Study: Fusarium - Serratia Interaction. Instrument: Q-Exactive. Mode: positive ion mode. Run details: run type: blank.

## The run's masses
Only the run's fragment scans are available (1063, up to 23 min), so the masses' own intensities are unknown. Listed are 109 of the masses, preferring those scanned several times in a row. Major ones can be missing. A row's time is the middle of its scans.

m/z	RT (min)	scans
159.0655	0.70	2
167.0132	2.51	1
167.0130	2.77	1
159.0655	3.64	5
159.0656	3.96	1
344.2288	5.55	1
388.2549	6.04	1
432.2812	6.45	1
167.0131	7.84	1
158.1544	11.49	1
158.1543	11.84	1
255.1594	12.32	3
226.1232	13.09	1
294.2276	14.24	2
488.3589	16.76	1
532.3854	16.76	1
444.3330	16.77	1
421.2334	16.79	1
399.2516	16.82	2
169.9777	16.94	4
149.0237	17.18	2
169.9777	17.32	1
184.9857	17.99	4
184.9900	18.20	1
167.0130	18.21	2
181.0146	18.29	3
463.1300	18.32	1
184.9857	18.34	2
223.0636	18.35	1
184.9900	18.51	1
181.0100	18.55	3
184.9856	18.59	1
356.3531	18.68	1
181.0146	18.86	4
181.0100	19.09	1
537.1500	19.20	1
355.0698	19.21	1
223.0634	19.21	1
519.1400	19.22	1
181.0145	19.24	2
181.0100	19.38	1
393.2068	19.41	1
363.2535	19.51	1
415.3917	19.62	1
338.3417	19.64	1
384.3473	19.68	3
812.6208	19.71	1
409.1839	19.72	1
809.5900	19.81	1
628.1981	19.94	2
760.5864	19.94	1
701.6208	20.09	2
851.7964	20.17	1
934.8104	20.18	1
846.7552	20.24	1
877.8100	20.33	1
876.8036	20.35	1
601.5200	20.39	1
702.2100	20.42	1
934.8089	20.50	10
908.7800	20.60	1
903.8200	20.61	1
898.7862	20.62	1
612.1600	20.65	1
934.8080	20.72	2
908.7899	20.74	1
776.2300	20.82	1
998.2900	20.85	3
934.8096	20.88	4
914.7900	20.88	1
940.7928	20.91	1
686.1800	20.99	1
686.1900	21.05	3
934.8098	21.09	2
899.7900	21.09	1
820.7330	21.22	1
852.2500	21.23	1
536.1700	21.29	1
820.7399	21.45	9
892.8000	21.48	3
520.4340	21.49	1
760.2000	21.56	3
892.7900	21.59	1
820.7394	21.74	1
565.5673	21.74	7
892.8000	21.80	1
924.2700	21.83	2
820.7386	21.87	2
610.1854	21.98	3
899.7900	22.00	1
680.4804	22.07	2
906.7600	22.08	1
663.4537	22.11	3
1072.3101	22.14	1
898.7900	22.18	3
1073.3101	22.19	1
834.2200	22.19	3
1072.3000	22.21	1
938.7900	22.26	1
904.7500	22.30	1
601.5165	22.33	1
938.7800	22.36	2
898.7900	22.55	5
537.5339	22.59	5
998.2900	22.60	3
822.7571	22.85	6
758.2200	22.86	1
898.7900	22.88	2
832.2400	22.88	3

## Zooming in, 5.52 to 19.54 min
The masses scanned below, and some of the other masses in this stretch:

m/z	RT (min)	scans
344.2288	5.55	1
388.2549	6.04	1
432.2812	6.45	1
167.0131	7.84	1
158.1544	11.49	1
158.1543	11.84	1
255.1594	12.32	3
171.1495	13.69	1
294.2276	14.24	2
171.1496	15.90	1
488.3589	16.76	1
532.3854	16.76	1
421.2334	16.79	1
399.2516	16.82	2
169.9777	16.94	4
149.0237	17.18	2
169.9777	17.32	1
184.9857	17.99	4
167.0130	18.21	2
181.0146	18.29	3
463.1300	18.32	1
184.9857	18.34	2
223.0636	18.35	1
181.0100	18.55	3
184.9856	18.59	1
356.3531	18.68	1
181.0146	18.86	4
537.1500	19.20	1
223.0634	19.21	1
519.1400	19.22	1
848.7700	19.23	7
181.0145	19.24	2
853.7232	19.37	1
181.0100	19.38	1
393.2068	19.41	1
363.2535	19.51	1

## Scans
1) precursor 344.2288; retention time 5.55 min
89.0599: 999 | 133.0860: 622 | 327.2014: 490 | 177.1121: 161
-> heptaethylene glycol, OCCOCCOCCOCCOCCOCCOCCO; C14H30O8, [M+NH4]+. No standard was run. Confidence 0.96.
Assigned peaks: m/z 327.2014 C14H31O8+ (NH3 lost); m/z 177.1121 C8H17O4+; m/z 133.0860 C6H13O3+; m/z 89.0599 C4H9O2+
Chance of each structure for C14H30O8 [M+NH4]+: heptaethylene glycol, OCCOCCOCCOCCOCCOCCOCCO 96%; something else 4%

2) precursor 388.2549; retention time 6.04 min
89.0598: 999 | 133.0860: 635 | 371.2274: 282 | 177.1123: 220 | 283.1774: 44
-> Octaethylene glycol, OCCOCCOCCOCCOCCOCCOCCOCCO; C16H34O9, [M+NH4]+. No standard was run. Confidence 0.91.
Assigned peaks: m/z 371.2274 C16H35O9+ (NH3 lost); m/z 177.1123 C8H17O4+; m/z 133.0860 C6H13O3+; m/z 89.0598 C4H9O2+
Chance of each structure for C16H34O9 [M+NH4]+: Octaethylene glycol, OCCOCCOCCOCCOCCOCCOCCOCCO 91%; something else 9%

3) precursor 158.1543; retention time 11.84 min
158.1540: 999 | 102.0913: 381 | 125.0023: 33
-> Ion C9H20NO+, likely [M+H]+ of C9H19NO; structure open. Confidence 0.91.
Assigned peaks: m/z 158.1540 precursor; m/z 102.0913 C5H12NO+ (C4H8 lost)

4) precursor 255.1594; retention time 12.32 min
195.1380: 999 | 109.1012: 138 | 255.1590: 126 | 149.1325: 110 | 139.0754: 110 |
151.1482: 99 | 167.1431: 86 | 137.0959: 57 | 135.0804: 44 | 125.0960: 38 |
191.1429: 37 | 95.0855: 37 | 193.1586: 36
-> Ion formula C14H23O4+; adduct and structure open. Confidence 0.99.
Assigned peaks: m/z 255.1590 precursor; m/z 195.1380 C12H19O2+ (C2H4O2 lost); m/z 167.1431 C11H19O+ (C3H4O3 lost); m/z 151.1482 C11H19+ (C3H4O4 lost); m/z 149.1325 C11H17+ (C3H6O4 lost); m/z 139.0754 C8H11O2+ (C6H12O2 lost); m/z 137.0959 C9H13O+ (C5H10O3 lost); m/z 135.0804 C9H11O+ (C5H12O3 lost); m/z 109.1012 C8H13+ (C6H10O4 lost)

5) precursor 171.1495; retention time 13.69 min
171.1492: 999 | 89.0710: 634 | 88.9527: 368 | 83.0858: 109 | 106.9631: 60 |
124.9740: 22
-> Ion C9H19N2O+, likely [M+H]+ of C9H18N2O; structure open. Confidence 0.93.
Assigned peaks: m/z 171.1492 precursor; m/z 89.0710 C3H9N2O+ (C6H10 lost); m/z 83.0858 C6H11+ (C3H8N2O lost)
Chance of each structure for C9H18N2O [M+H]+: 2-amino-N-cyclohexylpropanamide, CC(N)C(=O)NC1CCCCC1 14%; 1-Cyclohexyl-3-ethylurea, CCNC(=O)NC1CCCCC1 6%; something else 80%

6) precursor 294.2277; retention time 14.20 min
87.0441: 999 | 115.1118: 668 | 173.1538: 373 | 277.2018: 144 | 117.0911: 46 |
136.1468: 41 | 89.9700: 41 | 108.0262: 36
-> Ion C14H32NO5+, likely [M+NH4]+ of C14H28O5; structure open. Confidence 0.97.
Assigned peaks: m/z 277.2018 C14H29O5+ (NH3 lost); m/z 173.1538 C10H21O2+ (C4H11NO3 lost); m/z 117.0911 C6H13O2+ (C8H19NO3 lost); m/z 115.1118 C7H15O+ (C7H17NO4 lost); m/z 87.0441 C4H7O2+
Chance of each structure for C14H28O5 [M+NH4]+: 2-[2-(2-butoxypropoxy)propoxy]propyl formate, CCCCOC(C)COC(C)COC(C)COC=O 9%; CCCCOCC(C)OCC(C)OCC(C)OC=O (in silico) 7%; CCCCOCCCOCCCOCCCOC=O (in silico) 3%; 2-[2-(2-butan-2-yloxypropoxy)propoxy]propyl formate, CCC(C)OC(C)COC(C)COC(C)COC=O 3%; something else 78%

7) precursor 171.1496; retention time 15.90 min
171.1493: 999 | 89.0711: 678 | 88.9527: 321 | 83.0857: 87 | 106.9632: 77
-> Ion C9H19N2O+, likely [M+H]+ of C9H18N2O; structure open. Confidence 0.92.
Assigned peaks: m/z 171.1493 precursor; m/z 89.0711 C3H9N2O+ (C6H10 lost); m/z 83.0857 C6H11+ (C3H8N2O lost)
Chance of each structure for C9H18N2O [M+H]+: 2-amino-N-cyclohexylpropanamide, CC(N)C(=O)NC1CCCCC1 14%; 1-Cyclohexyl-3-ethylurea, CCNC(=O)NC1CCCCC1 6%; something else 80%

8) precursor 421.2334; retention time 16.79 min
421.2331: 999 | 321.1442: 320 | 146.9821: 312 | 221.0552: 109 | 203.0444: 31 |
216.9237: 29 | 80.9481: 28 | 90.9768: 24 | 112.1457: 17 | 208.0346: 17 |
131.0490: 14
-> Ion C18H39NaO7P+, likely [M+Na]+ of C18H39O7P; structure open. Confidence 0.99. Likely class: Organic phosphoric acids and derivatives.
Assigned peaks: m/z 421.2331 precursor; m/z 321.1442 C12H27NaO6P+ (C6H12O lost); m/z 221.0552 C6H15NaO5P+; m/z 203.0444 C6H13NaO4P+; m/z 146.9821 C2H5NaO4P+; m/z 131.0490 C9H7O+
Chance of each structure for C18H39O7P [M+Na]+: Tri(butoxyethyl)phosphate, CCCCOCCOP(=O)(OCCOCCCC)OCCOCCCC 17%; something else 83%

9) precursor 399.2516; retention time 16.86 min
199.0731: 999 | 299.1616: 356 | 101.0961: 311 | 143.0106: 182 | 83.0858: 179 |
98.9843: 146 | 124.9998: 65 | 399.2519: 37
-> Comes out with scan 8, and together they fit one molecule, C18H39O7P, as [M+Na]+ there and [M+H]+ here. Neutral formula C18H39O7P ([M+H]+); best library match Tri(butoxyethyl)phosphate, SMILES CCCCOCCOP(=O)(OCCOCCCC)OCCOCCCC. Class: Organic phosphoric acids and derivatives.
Assigned peaks: m/z 399.2519 precursor; m/z 299.1616 C12H28O6P+ (C6H12O lost); m/z 199.0731 C6H16O5P+; m/z 143.0106 C2H8O5P+; m/z 124.9998 C2H6O4P+; m/z 101.0961 C6H13O+; m/z 98.9843 H4O4P+; m/z 83.0858 C6H11+

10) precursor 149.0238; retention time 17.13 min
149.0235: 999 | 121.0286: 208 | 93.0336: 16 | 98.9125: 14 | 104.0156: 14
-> Ion formula C8H5O3+; adduct and structure open. Confidence 0.92.
Assigned peaks: m/z 149.0235 precursor; m/z 121.0286 C7H5O2+ (CO lost); m/z 93.0336 C6H5O+ (C2O2 lost)

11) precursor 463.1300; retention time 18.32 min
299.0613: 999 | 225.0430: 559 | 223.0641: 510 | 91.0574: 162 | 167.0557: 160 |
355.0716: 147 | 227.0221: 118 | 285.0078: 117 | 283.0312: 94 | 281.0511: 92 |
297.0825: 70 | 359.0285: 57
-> Likely siloxane background ion. Confidence 0.92.

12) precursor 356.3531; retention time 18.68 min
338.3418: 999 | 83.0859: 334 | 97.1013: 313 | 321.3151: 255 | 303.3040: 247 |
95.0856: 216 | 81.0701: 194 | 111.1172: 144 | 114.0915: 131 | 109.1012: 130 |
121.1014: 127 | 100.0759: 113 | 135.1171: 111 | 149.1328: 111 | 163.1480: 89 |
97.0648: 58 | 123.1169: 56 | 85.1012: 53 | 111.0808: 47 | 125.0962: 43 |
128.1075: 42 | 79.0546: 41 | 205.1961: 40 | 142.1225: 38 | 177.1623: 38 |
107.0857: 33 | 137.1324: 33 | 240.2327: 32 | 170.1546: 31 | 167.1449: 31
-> Ion formula C22H46NO2+; adduct and structure open. Confidence 1.00. Likely class: Fatty Acyls.
Assigned peaks: m/z 338.3418 C22H44NO+ (H2O lost); m/z 321.3151 C22H41O+ (H2O + NH3 lost); m/z 303.3040 C22H39+ (2 H2O + NH3 lost); m/z 163.1480 C12H19+; m/z 149.1328 C11H17+; m/z 135.1171 C10H15+; m/z 128.1075 C7H14NO+; m/z 125.0962 C8H13O+; m/z 123.1169 C9H15+; m/z 121.1014 C9H13+; m/z 114.0915 C6H12NO+; m/z 111.1172 C8H15+; m/z 111.0808 C7H11O+; m/z 109.1012 C8H13+; m/z 100.0759 C5H10NO+; m/z 97.1013 C7H13+; m/z 97.0648 C6H9O+; m/z 95.0856 C7H11+; m/z 85.1012 C6H13+; m/z 83.0859 C6H11+; m/z 81.0701 C6H9+; m/z 79.0546 C6H7+

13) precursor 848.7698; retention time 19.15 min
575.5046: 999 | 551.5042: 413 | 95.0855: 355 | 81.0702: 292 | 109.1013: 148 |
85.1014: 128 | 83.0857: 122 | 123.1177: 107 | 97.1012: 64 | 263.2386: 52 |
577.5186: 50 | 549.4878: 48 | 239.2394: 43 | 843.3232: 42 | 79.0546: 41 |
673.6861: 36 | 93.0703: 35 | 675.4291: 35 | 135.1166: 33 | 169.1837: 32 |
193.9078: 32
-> triacylglycerol; TG 50:2; C53H98O6; [M+NH4]+.
Assigned peaks: m/z 577.5186 C37H69O4+; m/z 575.5046 C37H67O4+; m/z 551.5042 C35H67O4+; m/z 549.4878 C35H65O4+; m/z 123.1177 C9H15+; m/z 109.1013 C8H13+; m/z 97.1012 C7H13+; m/z 95.0855 C7H11+; m/z 85.1014 C6H13+; m/z 83.0857 C6H11+; m/z 81.0702 C6H9+; m/z 79.0546 C6H7+

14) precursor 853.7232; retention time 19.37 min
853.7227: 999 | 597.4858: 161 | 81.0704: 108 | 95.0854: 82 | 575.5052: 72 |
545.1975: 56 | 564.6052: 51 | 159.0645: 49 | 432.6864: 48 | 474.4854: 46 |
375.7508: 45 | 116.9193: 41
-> Best ion formula, uncertain: C53H98NaO6+.
Assigned peaks: m/z 853.7227 precursor; m/z 597.4858 C37H66NaO4+; m/z 575.5052 C37H67O4+; m/z 159.0645 C7H11O4+; m/z 95.0854 C7H11+; m/z 81.0704 C6H9+

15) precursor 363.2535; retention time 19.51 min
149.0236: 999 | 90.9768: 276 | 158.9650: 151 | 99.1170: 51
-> [M+H]+ of C22H34O4; a weak lead is Diheptyl phthalate, CCCCCCCOC(=O)c1ccccc1C(=O)OCCCCCCC or something close to it. Confidence 0.56. Likely class: Benzene and substituted derivatives.
Assigned peaks: m/z 149.0236 C8H5O3+; m/z 99.1170 C7H15+

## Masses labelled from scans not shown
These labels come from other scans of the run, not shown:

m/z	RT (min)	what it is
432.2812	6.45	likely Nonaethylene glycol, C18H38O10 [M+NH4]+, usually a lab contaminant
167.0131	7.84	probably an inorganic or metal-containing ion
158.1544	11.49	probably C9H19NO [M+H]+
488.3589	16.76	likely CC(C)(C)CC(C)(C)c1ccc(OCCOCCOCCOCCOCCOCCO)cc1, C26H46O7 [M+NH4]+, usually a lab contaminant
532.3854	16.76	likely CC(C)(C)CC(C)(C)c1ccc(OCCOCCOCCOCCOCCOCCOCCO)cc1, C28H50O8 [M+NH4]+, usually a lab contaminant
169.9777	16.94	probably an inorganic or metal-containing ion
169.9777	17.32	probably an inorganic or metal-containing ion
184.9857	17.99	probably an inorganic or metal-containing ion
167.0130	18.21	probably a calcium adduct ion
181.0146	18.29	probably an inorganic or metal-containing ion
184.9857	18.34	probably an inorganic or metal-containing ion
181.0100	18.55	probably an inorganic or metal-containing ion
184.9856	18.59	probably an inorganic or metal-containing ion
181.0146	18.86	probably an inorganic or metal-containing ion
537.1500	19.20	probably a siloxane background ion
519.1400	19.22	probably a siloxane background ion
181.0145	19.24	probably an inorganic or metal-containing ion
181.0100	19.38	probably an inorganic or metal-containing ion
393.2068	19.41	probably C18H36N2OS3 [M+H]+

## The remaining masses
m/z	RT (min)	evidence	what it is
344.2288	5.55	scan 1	heptaethylene glycol, C14H30O8 [M+NH4]+, usually a lab contaminant
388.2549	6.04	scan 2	Octaethylene glycol, C16H34O9 [M+NH4]+, usually a lab contaminant
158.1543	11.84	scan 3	probably C9H19NO [M+H]+
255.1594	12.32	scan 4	C14H23O4+
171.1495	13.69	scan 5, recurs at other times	probably C9H18N2O [M+H]+ (perhaps background, or a peak's tail)
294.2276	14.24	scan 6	probably C14H28O5 [M+NH4]+
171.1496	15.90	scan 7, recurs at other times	probably C9H18N2O [M+H]+ (perhaps background, or a peak's tail)
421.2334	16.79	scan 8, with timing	probably [M+Na]+ of the molecule that gives 399.2516 (putatively Tri(butoxyethyl)phosphate), usually a lab contaminant
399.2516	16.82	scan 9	putatively Tri(butoxyethyl)phosphate, C18H39O7P [M+H]+, usually a lab contaminant
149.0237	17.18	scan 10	C8H5O3+
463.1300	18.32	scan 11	probably a siloxane background ion
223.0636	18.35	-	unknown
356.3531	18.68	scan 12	C22H46NO2+
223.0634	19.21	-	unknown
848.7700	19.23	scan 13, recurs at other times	TG 50:2, C53H98O6 [M+NH4]+ (perhaps background, or a peak's tail)
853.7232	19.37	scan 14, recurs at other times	tentatively C53H98NaO6+ (perhaps background, or a peak's tail)
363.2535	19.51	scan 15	tentatively Diheptyl phthalate or an isomer, C22H34O4 [M+H]+, usually a lab contaminant

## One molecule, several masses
- At 16.82 min, 2 masses probably come from one molecule, putatively Tri(butoxyethyl)phosphate (C18H39O7P), usually a lab contaminant: 399.2516 [M+H]+ and 421.2334 [M+Na]+.